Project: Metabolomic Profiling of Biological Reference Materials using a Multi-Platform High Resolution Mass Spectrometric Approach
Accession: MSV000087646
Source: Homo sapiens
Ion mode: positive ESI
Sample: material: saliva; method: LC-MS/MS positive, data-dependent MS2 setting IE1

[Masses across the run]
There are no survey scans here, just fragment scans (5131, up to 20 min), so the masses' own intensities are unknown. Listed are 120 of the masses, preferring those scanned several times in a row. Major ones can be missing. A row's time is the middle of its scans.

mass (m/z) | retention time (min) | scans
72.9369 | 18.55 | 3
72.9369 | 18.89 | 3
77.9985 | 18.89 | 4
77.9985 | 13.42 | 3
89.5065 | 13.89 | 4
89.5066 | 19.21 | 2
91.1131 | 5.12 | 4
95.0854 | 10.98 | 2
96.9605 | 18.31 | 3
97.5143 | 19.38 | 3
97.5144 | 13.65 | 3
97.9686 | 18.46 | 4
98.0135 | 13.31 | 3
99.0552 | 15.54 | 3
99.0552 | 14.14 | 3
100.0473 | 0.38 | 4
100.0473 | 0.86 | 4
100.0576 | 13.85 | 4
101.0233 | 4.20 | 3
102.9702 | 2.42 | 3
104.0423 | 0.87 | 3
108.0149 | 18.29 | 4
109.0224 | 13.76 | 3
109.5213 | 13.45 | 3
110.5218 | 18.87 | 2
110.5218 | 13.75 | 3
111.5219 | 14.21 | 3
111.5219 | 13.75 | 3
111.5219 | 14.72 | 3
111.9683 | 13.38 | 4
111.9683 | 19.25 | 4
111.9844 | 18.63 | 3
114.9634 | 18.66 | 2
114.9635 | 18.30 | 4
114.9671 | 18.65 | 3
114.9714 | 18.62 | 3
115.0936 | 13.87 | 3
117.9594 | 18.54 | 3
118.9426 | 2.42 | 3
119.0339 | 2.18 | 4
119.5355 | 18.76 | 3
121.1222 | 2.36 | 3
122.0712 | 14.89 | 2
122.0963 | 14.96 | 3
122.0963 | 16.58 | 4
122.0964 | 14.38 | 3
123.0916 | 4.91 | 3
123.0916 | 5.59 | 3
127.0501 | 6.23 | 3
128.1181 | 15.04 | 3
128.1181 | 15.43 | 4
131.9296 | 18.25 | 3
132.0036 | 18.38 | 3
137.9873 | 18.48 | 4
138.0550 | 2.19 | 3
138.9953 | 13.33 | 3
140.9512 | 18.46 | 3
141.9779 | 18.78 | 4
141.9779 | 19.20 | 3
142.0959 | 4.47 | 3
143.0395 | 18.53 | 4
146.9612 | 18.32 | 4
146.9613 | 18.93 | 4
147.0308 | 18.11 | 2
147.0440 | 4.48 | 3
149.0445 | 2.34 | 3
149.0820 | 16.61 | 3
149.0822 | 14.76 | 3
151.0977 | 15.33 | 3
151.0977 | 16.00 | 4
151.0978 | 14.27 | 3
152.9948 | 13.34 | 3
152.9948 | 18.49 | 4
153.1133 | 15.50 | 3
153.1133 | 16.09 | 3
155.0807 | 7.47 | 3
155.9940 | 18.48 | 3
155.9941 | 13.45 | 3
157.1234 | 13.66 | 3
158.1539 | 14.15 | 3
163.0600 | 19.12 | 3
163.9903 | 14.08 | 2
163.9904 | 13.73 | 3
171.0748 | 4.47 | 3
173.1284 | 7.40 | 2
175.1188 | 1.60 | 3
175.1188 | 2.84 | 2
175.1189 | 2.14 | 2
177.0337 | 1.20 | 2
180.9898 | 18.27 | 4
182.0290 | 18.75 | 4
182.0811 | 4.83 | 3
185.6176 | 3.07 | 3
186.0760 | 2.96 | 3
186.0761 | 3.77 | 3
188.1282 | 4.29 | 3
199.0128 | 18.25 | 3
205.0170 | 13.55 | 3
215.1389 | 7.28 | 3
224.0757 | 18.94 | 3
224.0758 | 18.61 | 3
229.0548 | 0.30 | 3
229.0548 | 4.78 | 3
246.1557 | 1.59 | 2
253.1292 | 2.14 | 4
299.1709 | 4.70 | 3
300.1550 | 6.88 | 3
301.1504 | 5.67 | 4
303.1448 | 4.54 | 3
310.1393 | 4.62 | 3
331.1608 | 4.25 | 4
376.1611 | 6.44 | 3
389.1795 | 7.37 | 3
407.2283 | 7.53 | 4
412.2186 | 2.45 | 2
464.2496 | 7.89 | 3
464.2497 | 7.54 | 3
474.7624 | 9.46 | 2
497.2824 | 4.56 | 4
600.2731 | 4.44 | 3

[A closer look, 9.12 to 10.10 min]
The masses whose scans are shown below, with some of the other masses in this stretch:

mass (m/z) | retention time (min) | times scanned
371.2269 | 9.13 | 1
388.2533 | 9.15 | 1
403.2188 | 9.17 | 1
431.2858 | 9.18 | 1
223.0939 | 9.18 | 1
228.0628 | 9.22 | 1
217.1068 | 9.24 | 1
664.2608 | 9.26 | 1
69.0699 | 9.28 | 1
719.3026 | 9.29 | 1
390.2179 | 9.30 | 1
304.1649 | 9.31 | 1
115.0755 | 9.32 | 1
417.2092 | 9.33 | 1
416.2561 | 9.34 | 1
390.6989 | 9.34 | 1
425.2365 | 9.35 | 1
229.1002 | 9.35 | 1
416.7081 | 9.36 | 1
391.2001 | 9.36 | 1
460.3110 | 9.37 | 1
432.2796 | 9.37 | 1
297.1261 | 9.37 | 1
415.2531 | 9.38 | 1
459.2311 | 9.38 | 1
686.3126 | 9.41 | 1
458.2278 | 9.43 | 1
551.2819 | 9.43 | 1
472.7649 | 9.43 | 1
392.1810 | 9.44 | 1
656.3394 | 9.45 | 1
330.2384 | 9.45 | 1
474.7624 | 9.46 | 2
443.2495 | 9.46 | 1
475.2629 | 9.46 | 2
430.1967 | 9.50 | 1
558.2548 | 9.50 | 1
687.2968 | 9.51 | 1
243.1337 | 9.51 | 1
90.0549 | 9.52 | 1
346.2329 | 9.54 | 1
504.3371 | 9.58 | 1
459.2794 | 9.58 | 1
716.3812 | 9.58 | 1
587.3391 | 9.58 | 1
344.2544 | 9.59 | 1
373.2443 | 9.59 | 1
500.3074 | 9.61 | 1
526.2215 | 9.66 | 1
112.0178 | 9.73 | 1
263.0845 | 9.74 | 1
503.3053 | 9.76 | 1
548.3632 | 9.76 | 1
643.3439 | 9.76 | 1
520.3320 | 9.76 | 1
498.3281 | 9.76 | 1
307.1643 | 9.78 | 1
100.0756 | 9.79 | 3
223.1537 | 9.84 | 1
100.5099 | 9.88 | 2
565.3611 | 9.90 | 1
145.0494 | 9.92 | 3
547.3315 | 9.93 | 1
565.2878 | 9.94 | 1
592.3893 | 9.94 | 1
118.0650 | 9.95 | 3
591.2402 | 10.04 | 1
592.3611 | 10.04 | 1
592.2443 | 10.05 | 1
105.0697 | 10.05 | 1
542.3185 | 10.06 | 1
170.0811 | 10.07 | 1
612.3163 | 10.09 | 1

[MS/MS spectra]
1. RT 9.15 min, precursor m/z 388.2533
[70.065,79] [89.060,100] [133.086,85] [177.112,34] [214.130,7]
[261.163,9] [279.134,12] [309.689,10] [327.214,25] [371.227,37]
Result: Ion formula C16H38NO9+; adduct and structure open.
Assigned peaks:
- 89.060 = C4H9O2+
- 133.086 = C6H13O3+
- 177.112 = C8H17O4+
- 371.227 = C16H35O9+

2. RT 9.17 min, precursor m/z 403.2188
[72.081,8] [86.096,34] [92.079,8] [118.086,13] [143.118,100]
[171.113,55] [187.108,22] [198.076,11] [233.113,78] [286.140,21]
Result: Ion C17H31N4O7+, likely [M+H]+ of C17H30N4O7; structure open.
Assigned peaks:
- 72.081 = C4H10N+
- 86.096 = C5H12N+
- 118.086 = C5H12NO2+
- 143.118 = C7H15N2O+
- 171.113 = C8H15N2O2+
- 187.108 = C8H15N2O3+
- 198.076 = C9H12NO4+
- 233.113 = C9H17N2O5+
- 286.140 = C12H20N3O5+

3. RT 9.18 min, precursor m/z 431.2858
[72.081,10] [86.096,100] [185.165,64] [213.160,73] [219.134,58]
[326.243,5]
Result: Ion C20H39N4O6+, likely [M+H]+ of C20H38N4O6; structure open.
Assigned peaks:
- 72.081 = C4H10N+
- 86.096 = C5H12N+
- 185.165 = C10H21N2O+
- 213.160 = C11H21N2O2+
- 219.134 = C9H19N2O4+
- 326.243 = C17H32N3O3+

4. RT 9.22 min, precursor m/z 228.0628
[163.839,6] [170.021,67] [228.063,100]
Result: Best ion formula, uncertain: C11H11NNaO3+. This ion alone may not settle the call.
Assigned peaks:
- 170.021 = C8H5NNaO2+
- 228.063 = C11H11NNaO3+ (precursor)

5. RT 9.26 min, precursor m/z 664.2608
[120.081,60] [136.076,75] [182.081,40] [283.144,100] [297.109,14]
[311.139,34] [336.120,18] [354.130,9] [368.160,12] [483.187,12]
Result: Ion C33H38N5O10+, likely [M+H]+ of C33H37N5O10; structure open.
Assigned peaks:
- 120.081 = C8H10N+
- 136.076 = C8H10NO+
- 182.081 = C9H12NO3+
- 283.144 = C17H19N2O2+
- 297.109 = C13H17N2O6+
- 311.139 = C18H19N2O3+
- 336.120 = C15H18N3O6+
- 354.130 = C15H20N3O7+
- 368.160 = C20H22N3O4+
- 483.187 = C24H27N4O7+
Ranked candidates for C33H37N5O10 [M+H]+:
- NC(Cc1ccccc1)C(=O)NC(Cc1ccc(O)cc1)C(=O)NCC(=O)NC(CC(=O)O)C(=O)NC(Cc1ccc(O)cc1)C(=O)O (in silico): 21%
- none of these: 79%

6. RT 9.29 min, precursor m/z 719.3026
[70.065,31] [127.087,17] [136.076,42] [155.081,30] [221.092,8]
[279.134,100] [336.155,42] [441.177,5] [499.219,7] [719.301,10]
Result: Ion C36H43N6O10+, likely [M+H]+ of C36H42N6O10; structure open.
Assigned peaks:
- 70.065 = C4H8N+
- 127.087 = C6H11N2O+
- 136.076 = C8H10NO+
- 155.081 = C7H11N2O2+
- 221.092 = C11H13N2O3+
- 279.134 = C14H19N2O4+
- 336.155 = C16H22N3O5+
- 499.219 = C25H31N4O7+
- 719.301 = C36H43N6O10+ (precursor)
Ranked candidates for C36H42N6O10 [M+H]+:
- NC(Cc1ccc(O)cc1)C(=O)NCC(=O)NC(Cc1ccc(O)cc1)C(=O)NCC(=O)N1CCCC1C(=O)NC(Cc1ccc(O)cc1)C(=O)O (in silico): 21%
- none of these: 79%

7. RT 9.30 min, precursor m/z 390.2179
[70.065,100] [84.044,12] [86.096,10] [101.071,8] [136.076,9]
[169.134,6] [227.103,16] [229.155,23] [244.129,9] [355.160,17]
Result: By mass alone: 169.134 C9H17N2O+, 136.076 C8H10NO+, 101.071 C4H9N2O+, 86.096 C5H12N+, 84.044 C4H6NO+, 70.065 C4H8N+. Possible markers: 70.065 (proline immonium). Formula: undetermined. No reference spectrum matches.

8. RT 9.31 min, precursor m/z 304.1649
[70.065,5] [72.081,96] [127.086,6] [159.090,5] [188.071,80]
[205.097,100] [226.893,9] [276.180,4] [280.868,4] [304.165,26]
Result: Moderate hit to Val-trp, c12ccccc1c(CC(NC(=O)C(N)C(C)C)C(=O)O)c[nH]2; C16H21N3O3 as [M+H]+. The formula is firmer than the structure.
Assigned peaks:
- 70.065 = C4H8N+
- 72.081 = C4H10N+
- 127.086 = C6H11N2O+
- 188.071 = C11H10NO2+
- 205.097 = C11H13N2O2+
- 304.165 = C16H22N3O3+ (precursor)

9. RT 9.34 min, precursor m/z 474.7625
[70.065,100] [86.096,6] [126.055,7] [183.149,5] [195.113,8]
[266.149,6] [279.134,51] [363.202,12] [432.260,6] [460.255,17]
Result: By mass alone: 126.055 C6H8NO2+, 86.096 C5H12N+, 70.065 C4H8N+. Possible markers: 70.065 (proline immonium). Formula: undetermined. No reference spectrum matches.

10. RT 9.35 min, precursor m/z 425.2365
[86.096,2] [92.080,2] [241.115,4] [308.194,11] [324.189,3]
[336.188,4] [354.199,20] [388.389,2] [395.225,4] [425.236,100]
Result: Ion C18H34N4NaO6+, likely [M+Na]+ of C18H34N4O6; structure open.
Assigned peaks:
- 86.096 = C5H12N+
- 241.115 = C9H18N2NaO4+
- 308.194 = C14H27N3NaO3+
- 324.189 = C14H27N3NaO4+
- 354.199 = C15H29N3NaO5+
- 425.236 = C18H34N4NaO6+ (precursor)

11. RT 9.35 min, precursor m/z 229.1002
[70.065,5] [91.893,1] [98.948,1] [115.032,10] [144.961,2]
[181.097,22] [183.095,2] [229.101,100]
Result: C10H17N2O2S+ fits the precursor's mass; [M+H]+ of C10H16N2O2S. Structure not assigned.
Assigned peaks:
- 70.065 = C4H8N+
- 115.032 = C4H7N2S+
- 181.097 = C9H13N2O2+
- 183.095 = C9H15N2S+
- 229.101 = C10H17N2O2S+ (precursor)

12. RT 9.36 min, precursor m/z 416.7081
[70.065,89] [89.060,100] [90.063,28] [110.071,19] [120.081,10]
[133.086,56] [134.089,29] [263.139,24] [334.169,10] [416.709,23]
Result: By mass alone: 133.086 C6H13O3+, 120.081 C8H10N+, 110.071 C5H8N3+, 89.060 C4H9O2+, 70.065 C4H8N+. Possible markers: 133.086 (polyethylene glycol unit), 110.071 (histidine immonium), 89.060 (polyethylene glycol unit). Formula: undetermined. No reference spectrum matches.

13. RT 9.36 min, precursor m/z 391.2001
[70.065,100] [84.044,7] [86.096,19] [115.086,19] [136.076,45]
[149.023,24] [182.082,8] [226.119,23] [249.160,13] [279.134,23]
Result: By mass alone: 136.076 C8H10NO+, 115.086 C5H11N2O+, 86.096 C5H12N+, 84.044 C4H6NO+, 70.065 C4H8N+. Possible markers: 136.076 (tyrosine immonium), 86.096 (leucine or isoleucine immonium), 70.065 (proline immonium). Ranked ion formulas (unconfirmed): C16H31N4O5S+ 0.17. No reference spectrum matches.

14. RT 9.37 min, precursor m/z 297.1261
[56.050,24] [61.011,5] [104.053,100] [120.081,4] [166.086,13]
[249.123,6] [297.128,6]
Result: [M+H]+, C14H20N2O3S, O=C(NC(Cc1ccccc1)C(=O)O)C(N)CCSC, H-Met-Phe-OH [level 2].
Assigned peaks:
- 56.050 = C3H6N+
- 61.011 = C2H5S+
- 104.053 = C4H10NS+
- 120.081 = C8H10N+ phenylalanine immonium
- 166.086 = C9H12NO2+
- 249.123 = C13H17N2O3+
- 297.128 = C14H21N2O3S+ (precursor)

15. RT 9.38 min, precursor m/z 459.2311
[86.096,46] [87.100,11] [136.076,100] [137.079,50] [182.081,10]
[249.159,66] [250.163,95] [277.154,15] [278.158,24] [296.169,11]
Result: Tentatively Tyr-Tyr-Leu, CC(C)CC(NC(=O)C(Cc1ccc(O)cc1)NC(=O)C(N)Cc1ccc(O)cc1)C(=O)O or a related isomer (C24H31N3O6, [M+H]+). What was isolated is the M+1 isotope of that ion.

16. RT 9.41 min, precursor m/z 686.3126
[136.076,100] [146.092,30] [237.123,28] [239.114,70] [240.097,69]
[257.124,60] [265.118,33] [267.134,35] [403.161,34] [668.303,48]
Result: Ion C32H44N7O10+, likely [M+H]+ of C32H43N7O10; structure open.
Assigned peaks:
- 136.076 = C8H10NO+
- 146.092 = C5H12N3O2+
- 237.123 = C12H17N2O3+
- 239.114 = C10H15N4O3+
- 240.097 = C10H14N3O4+
- 257.124 = C10H17N4O4+
- 265.118 = C13H17N2O4+
- 267.134 = C13H19N2O4+
- 668.303 = C32H42N7O9+
Ranked candidates for C32H43N7O10 [M+H]+:
- CC(O)C(NC(=O)C(Cc1ccc(O)cc1)NC(=O)C(CCC(N)=O)NC(=O)C(N)CCC(N)=O)C(=O)NC(Cc1ccccc1)C(=O)O (in silico): 21%
- none of these: 79%

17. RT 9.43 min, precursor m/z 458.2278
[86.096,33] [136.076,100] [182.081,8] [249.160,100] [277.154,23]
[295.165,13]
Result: Ion C24H32N3O6+, likely [M+H]+ of C24H31N3O6; structure open.
Assigned peaks:
- 86.096 = C5H12N+
- 136.076 = C8H10NO+
- 182.081 = C9H12NO3+
- 249.160 = C14H21N2O2+
- 277.154 = C15H21N2O3+
- 295.165 = C15H23N2O4+
Ranked candidates for C24H31N3O6 [M+H]+:
- Tyr-Leu-Tyr, CC(C)CC(NC(=O)C(N)Cc1ccc(O)cc1)C(=O)NC(Cc1ccc(O)cc1)C(=O)O: 45%
- none of these: 55%

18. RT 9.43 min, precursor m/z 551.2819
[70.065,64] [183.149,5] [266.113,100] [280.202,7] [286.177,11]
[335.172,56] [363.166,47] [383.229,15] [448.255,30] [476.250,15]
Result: Ion C25H39N6O8+, likely [M+H]+ of C25H38N6O8; structure open. Likely class: Polypeptides.
Assigned peaks:
- 70.065 = C4H8N+
- 183.149 = C10H19N2O+
- 266.113 = C12H16N3O4+
- 280.202 = C15H26N3O2+
- 286.177 = C13H24N3O4+
- 335.172 = C16H23N4O4+
- 363.166 = C17H23N4O5+
- 383.229 = C18H31N4O5+
- 448.255 = C22H34N5O5+
- 476.250 = C23H34N5O6+

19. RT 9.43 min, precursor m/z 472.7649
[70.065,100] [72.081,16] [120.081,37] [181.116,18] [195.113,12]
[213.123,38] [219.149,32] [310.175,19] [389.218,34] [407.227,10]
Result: By mass alone: 120.081 C8H10N+, 72.081 C4H10N+, 70.065 C4H8N+. Possible markers: 120.081 (phenylalanine immonium), 70.065 (proline immonium). Formula: undetermined. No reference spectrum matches.

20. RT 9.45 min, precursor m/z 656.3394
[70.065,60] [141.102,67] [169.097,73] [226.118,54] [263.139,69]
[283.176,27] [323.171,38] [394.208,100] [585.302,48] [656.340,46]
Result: Ion C32H46N7O8+, likely [M+H]+ of C32H45N7O8; structure open.
Assigned peaks:
- 70.065 = C4H8N+
- 141.102 = C7H13N2O+
- 169.097 = C8H13N2O2+
- 226.118 = C10H16N3O3+
- 263.139 = C14H19N2O3+
- 283.176 = C13H23N4O3+
- 323.171 = C15H23N4O4+
- 394.208 = C18H28N5O5+
- 585.302 = C29H41N6O7+
- 656.340 = C32H46N7O8+ (precursor)
Ranked candidates for C32H45N7O8 [M+H]+:
- CC(N)C(=O)N1CCCC1C(=O)N1CCCC1C(=O)NC(CCC(N)=O)C(=O)N1CCCC1C(=O)NC(Cc1ccccc1)C(=O)O (in silico): 22%
- none of these: 78%

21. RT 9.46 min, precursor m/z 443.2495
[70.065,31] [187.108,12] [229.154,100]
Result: Ion C20H35N4O7+, likely [M+H]+ of C20H34N4O7; structure open.
Assigned peaks:
- 70.065 = C4H8N+
- 187.108 = C8H15N2O3+
- 229.154 = C11H21N2O3+
Ranked candidates for C20H34N4O7 [M+H]+:
- CC(C)CC(NC(=O)C1CCCN1C(=O)C(NC(=O)C(N)CC(=O)O)C(C)C)C(=O)O (in silico): 7%
- CCC(C)C(NC(=O)C1CCCN1C(=O)C(NC(=O)C(N)CC(=O)O)C(C)C)C(=O)O (in silico): 4%
- none of these: 89%

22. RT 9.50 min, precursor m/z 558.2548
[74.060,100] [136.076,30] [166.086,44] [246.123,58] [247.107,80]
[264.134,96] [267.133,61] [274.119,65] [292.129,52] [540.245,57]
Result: Ion C27H36N5O8+, likely [M+H]+ of C27H35N5O8; structure open.
Assigned peaks:
- 74.060 = C3H8NO+
- 136.076 = C8H10NO+
- 166.086 = C9H12NO2+
- 246.123 = C13H16N3O2+
- 247.107 = C13H15N2O3+
- 264.134 = C13H18N3O3+
- 267.133 = C13H19N2O4+
- 274.119 = C14H16N3O3+
- 292.129 = C14H18N3O4+
- 540.245 = C27H34N5O7+
Ranked candidates for C27H35N5O8 [M+H]+:
- CC(O)C(NC(=O)C(Cc1ccc(O)cc1)NC(=O)C(N)CCC(N)=O)C(=O)NC(Cc1ccccc1)C(=O)O (in silico): 21%
- none of these: 79%

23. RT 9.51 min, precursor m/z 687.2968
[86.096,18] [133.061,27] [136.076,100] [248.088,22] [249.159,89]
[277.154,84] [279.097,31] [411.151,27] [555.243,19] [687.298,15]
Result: Ion C32H43N6O11+, likely [M+H]+ of C32H42N6O11; structure open.
Assigned peaks:
- 86.096 = C5H12N+
- 133.061 = C4H9N2O3+
- 136.076 = C8H10NO+
- 248.088 = C8H14N3O6+
- 249.159 = C14H21N2O2+
- 277.154 = C15H21N2O3+
- 279.097 = C13H15N2O5+
- 411.151 = C17H23N4O8+
- 687.298 = C32H43N6O11+ (precursor)

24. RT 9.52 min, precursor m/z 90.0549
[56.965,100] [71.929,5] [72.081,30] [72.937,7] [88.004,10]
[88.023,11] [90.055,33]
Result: Ion formula C3H8NO2+; adduct and structure open. Some main peaks are unassigned, so the spectrum may be mixed.

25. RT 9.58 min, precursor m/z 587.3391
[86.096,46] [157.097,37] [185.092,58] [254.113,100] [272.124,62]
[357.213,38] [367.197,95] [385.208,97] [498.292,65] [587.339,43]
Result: Ion C26H47N6O9+, likely [M+H]+ of C26H46N6O9; structure open.
Assigned peaks:
- 86.096 = C5H12N+
- 157.097 = C7H13N2O2+
- 185.092 = C8H13N2O3+
- 254.113 = C11H16N3O4+
- 272.124 = C11H18N3O5+
- 385.208 = C17H29N4O6+
- 498.292 = C23H40N5O7+
- 587.339 = C26H47N6O9+ (precursor)

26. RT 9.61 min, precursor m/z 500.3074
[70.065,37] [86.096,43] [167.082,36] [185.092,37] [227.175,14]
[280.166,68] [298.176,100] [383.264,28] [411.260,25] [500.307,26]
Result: Ion C23H42N5O7+, likely [M+H]+ of C23H41N5O7; structure open. Likely class: Polypeptides.
Assigned peaks:
- 70.065 = C4H8N+
- 86.096 = C5H12N+
- 167.082 = C8H11N2O2+
- 185.092 = C8H13N2O3+
- 227.175 = C12H23N2O2+
- 280.166 = C14H22N3O3+
- 298.176 = C14H24N3O4+
- 383.264 = C19H35N4O4+
- 411.260 = C20H35N4O5+
- 500.307 = C23H42N5O7+ (precursor)

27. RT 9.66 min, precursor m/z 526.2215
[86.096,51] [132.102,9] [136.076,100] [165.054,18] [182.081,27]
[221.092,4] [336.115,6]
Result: By mass alone: 136.076 C8H10NO+, 132.102 C6H14NO2+, 86.096 C5H12N+. Possible markers: 136.076 (tyrosine immonium), 86.096 (leucine or isoleucine immonium). Ranked ion formulas (unconfirmed): C24H36N3O8S+ 0.42. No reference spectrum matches.

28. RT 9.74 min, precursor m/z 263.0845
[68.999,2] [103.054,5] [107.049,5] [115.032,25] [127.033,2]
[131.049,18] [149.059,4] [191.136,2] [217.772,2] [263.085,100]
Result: Ion C13H15N2O2S+, likely [M+H]+ of C13H14N2O2S; structure open.
Assigned peaks:
- 103.054 = C8H7+
- 107.049 = C7H7O+
- 115.032 = C4H7N2S+
- 127.033 = C5H7N2S+
- 131.049 = C9H7O+
- 149.059 = C9H9O2+
- 263.085 = C13H15N2O2S+ (precursor)

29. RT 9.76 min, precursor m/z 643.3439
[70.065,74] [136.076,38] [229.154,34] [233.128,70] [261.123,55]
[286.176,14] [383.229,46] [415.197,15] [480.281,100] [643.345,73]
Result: Ion C32H47N6O8+, likely [M+H]+ of C32H46N6O8; structure open. Likely class: Polypeptides.
Assigned peaks:
- 70.065 = C4H8N+
- 136.076 = C8H10NO+
- 229.154 = C11H21N2O3+
- 233.128 = C13H17N2O2+
- 261.123 = C14H17N2O3+
- 286.176 = C13H24N3O4+
- 383.229 = C18H31N4O5+
- 415.197 = C21H27N4O5+
- 480.281 = C23H38N5O6+
- 643.345 = C32H47N6O8+ (precursor)
Ranked candidates for C32H46N6O8 [M+H]+:
- CCC(C)C(NC(=O)C1CCCN1C(=O)CNC(=O)C1CCCN1C(=O)C1CCCN1C(=O)C(N)Cc1ccc(O)cc1)C(=O)O (in silico): 9%
- CC(C)CC(NC(=O)C1CCCN1C(=O)CNC(=O)C1CCCN1C(=O)C1CCCN1C(=O)C(N)Cc1ccc(O)cc1)C(=O)O (in silico): 7%
- none of these: 84%

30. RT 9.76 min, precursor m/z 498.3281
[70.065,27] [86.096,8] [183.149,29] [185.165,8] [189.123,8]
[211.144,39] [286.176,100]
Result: Ion C24H44N5O6+, likely [M+H]+ of C24H43N5O6; structure open.
Assigned peaks:
- 70.065 = C4H8N+
- 86.096 = C5H12N+
- 183.149 = C10H19N2O+
- 185.165 = C10H21N2O+
- 189.123 = C8H17N2O3+
- 211.144 = C11H19N2O2+
- 286.176 = C13H24N3O4+
Ranked candidates for C24H43N5O6 [M+H]+:
- CC(C)CC(N)C(=O)NC(C(=O)N1CCCC1C(=O)NC(CC(C)C)C(=O)NCC(=O)O)C(C)C (in silico): 7%
- CCC(C)C(N)C(=O)NC(C(=O)N1CCCC1C(=O)NC(CC(C)C)C(=O)NCC(=O)O)C(C)C (in silico): 3%
- none of these: 90%

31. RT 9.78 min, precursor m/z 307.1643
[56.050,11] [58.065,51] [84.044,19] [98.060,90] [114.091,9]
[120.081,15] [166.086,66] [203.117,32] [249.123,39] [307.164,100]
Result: Best ion formula, uncertain: C16H23N2O4+.
Assigned peaks:
- 56.050 = C3H6N+
- 58.065 = C3H8N+
- 84.044 = C4H6NO+
- 98.060 = C5H8NO+
- 114.091 = C6H12NO+
- 120.081 = C8H10N+
- 166.086 = C9H12NO2+
- 203.117 = C12H15N2O+
- 249.123 = C13H17N2O3+
- 307.164 = C16H23N2O4+ (precursor)

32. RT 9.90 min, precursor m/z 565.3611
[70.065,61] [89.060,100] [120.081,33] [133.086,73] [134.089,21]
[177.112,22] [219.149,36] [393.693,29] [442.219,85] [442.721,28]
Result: Best ion formula, uncertain: C24H54NO13+. What was isolated is the M+1 isotope of that ion.

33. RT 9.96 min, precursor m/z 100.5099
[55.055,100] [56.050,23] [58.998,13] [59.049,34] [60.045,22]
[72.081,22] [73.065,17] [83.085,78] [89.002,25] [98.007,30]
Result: Formula: undetermined. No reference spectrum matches.

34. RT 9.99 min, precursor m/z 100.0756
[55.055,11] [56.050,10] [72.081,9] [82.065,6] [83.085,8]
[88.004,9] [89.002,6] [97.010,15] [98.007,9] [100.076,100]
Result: Ion formula C5H10NO+; adduct and structure open.

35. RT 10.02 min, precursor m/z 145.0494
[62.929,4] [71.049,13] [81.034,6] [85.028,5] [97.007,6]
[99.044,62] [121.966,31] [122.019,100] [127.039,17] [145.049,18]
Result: Ion formula C6H9O4+; adduct and structure open. May be an in-source fragment. Some main peaks are unassigned, so the spectrum may be mixed.

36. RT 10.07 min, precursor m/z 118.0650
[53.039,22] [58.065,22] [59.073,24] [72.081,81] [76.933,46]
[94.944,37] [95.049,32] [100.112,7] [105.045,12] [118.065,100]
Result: Ion formula C8H8N+; adduct and structure open.

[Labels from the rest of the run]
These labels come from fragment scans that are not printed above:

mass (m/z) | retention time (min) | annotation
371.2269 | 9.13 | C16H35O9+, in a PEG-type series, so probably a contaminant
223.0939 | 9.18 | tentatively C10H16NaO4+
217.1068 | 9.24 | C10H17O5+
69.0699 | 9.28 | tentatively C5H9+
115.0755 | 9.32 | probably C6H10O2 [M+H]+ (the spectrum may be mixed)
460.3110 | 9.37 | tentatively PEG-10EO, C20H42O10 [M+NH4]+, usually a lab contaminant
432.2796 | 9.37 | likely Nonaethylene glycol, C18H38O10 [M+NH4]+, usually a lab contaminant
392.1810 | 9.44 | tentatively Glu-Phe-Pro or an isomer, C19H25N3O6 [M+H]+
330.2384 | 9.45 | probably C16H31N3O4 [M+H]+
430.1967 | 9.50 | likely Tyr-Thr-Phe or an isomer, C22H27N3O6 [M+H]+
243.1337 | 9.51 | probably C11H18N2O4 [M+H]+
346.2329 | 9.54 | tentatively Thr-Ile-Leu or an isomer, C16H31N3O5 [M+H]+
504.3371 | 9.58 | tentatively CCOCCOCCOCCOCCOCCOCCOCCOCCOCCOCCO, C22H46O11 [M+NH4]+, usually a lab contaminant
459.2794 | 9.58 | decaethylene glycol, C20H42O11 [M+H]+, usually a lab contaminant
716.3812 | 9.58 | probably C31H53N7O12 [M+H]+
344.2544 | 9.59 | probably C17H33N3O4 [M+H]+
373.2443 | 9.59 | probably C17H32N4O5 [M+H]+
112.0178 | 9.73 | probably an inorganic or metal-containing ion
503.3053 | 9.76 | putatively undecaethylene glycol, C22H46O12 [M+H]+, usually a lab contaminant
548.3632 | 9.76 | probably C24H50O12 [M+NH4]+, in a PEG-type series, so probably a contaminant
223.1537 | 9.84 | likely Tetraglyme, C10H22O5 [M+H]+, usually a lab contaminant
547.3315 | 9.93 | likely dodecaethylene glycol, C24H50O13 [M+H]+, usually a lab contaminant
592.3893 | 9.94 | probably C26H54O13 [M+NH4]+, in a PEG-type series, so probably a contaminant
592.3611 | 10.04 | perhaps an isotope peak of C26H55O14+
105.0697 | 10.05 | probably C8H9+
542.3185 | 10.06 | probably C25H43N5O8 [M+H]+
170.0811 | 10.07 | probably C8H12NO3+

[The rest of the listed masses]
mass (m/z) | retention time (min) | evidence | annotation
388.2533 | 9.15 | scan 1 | C16H38NO9+
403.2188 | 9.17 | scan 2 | probably C17H30N4O7 [M+H]+
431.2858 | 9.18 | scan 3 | probably C20H38N4O6 [M+H]+
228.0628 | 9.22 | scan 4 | tentatively C11H11NNaO3+
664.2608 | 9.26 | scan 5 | probably C33H37N5O10 [M+H]+
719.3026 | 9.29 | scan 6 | probably C36H42N6O10 [M+H]+
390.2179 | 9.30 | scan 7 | no label
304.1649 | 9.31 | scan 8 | tentatively Val-trp or an isomer, C16H21N3O3 [M+H]+
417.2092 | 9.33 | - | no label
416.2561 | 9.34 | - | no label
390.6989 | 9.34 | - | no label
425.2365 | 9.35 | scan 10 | probably C18H34N4O6 [M+Na]+
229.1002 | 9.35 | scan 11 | probably C10H16N2O2S [M+H]+
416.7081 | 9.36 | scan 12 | no label
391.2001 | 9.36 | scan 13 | no label
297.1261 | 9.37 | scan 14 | putatively H-Met-Phe-OH, C14H20N2O3S [M+H]+
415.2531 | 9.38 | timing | probably [M+H]+ of the molecule that gives 432.2796 (likely Nonaethylene glycol), usually a lab contaminant
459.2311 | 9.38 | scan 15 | perhaps an isotope peak of C24H32N3O6+
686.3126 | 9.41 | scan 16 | probably C32H43N7O10 [M+H]+
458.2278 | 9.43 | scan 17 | probably C24H31N3O6 [M+H]+
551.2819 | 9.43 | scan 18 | probably C25H38N6O8 [M+H]+
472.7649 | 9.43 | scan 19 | no label
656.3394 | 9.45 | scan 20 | probably C32H45N7O8 [M+H]+
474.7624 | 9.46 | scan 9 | no label
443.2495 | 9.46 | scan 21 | probably C20H34N4O7 [M+H]+
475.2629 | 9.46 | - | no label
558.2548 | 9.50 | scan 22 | probably C27H35N5O8 [M+H]+
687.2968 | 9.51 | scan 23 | probably C32H42N6O11 [M+H]+
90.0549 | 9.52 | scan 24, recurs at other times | probably C3H8NO2+ (the spectrum may be mixed) (perhaps background, or a peak's tail)
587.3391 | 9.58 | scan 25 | probably C26H46N6O9 [M+H]+
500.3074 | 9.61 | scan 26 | probably C23H41N5O7 [M+H]+
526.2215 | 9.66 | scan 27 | no label
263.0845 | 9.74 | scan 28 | probably C13H14N2O2S [M+H]+
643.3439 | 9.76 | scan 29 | probably C32H46N6O8 [M+H]+
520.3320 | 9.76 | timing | probably [M+NH4]+ of the molecule that gives 503.3053 (putatively undecaethylene glycol), usually a lab contaminant
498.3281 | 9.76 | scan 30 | probably C24H43N5O6 [M+H]+
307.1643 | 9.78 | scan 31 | tentatively C16H23N2O4+
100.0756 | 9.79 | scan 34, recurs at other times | probably C5H10NO+ (perhaps background, or a peak's tail)
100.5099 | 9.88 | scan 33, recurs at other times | no label (perhaps background, or a peak's tail)
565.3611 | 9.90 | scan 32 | perhaps an isotope peak of C24H54NO13+
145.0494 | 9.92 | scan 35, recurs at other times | probably C6H9O4+ (the spectrum may be mixed) (perhaps background, or a peak's tail)
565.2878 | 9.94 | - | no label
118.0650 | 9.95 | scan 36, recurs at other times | probably C8H8N+ (perhaps background, or a peak's tail)
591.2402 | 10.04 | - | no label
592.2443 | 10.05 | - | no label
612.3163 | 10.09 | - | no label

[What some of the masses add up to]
- At 9.37 min, 2 masses probably come from one molecule, likely Nonaethylene glycol (C18H38O10), usually a lab contaminant: 432.2796 [M+NH4]+ and 415.2531 [M+H]+.
- At 9.76 min, 2 masses probably come from one molecule, putatively undecaethylene glycol (C22H46O12), usually a lab contaminant: 503.3053 [M+H]+ and 520.3320 [M+NH4]+.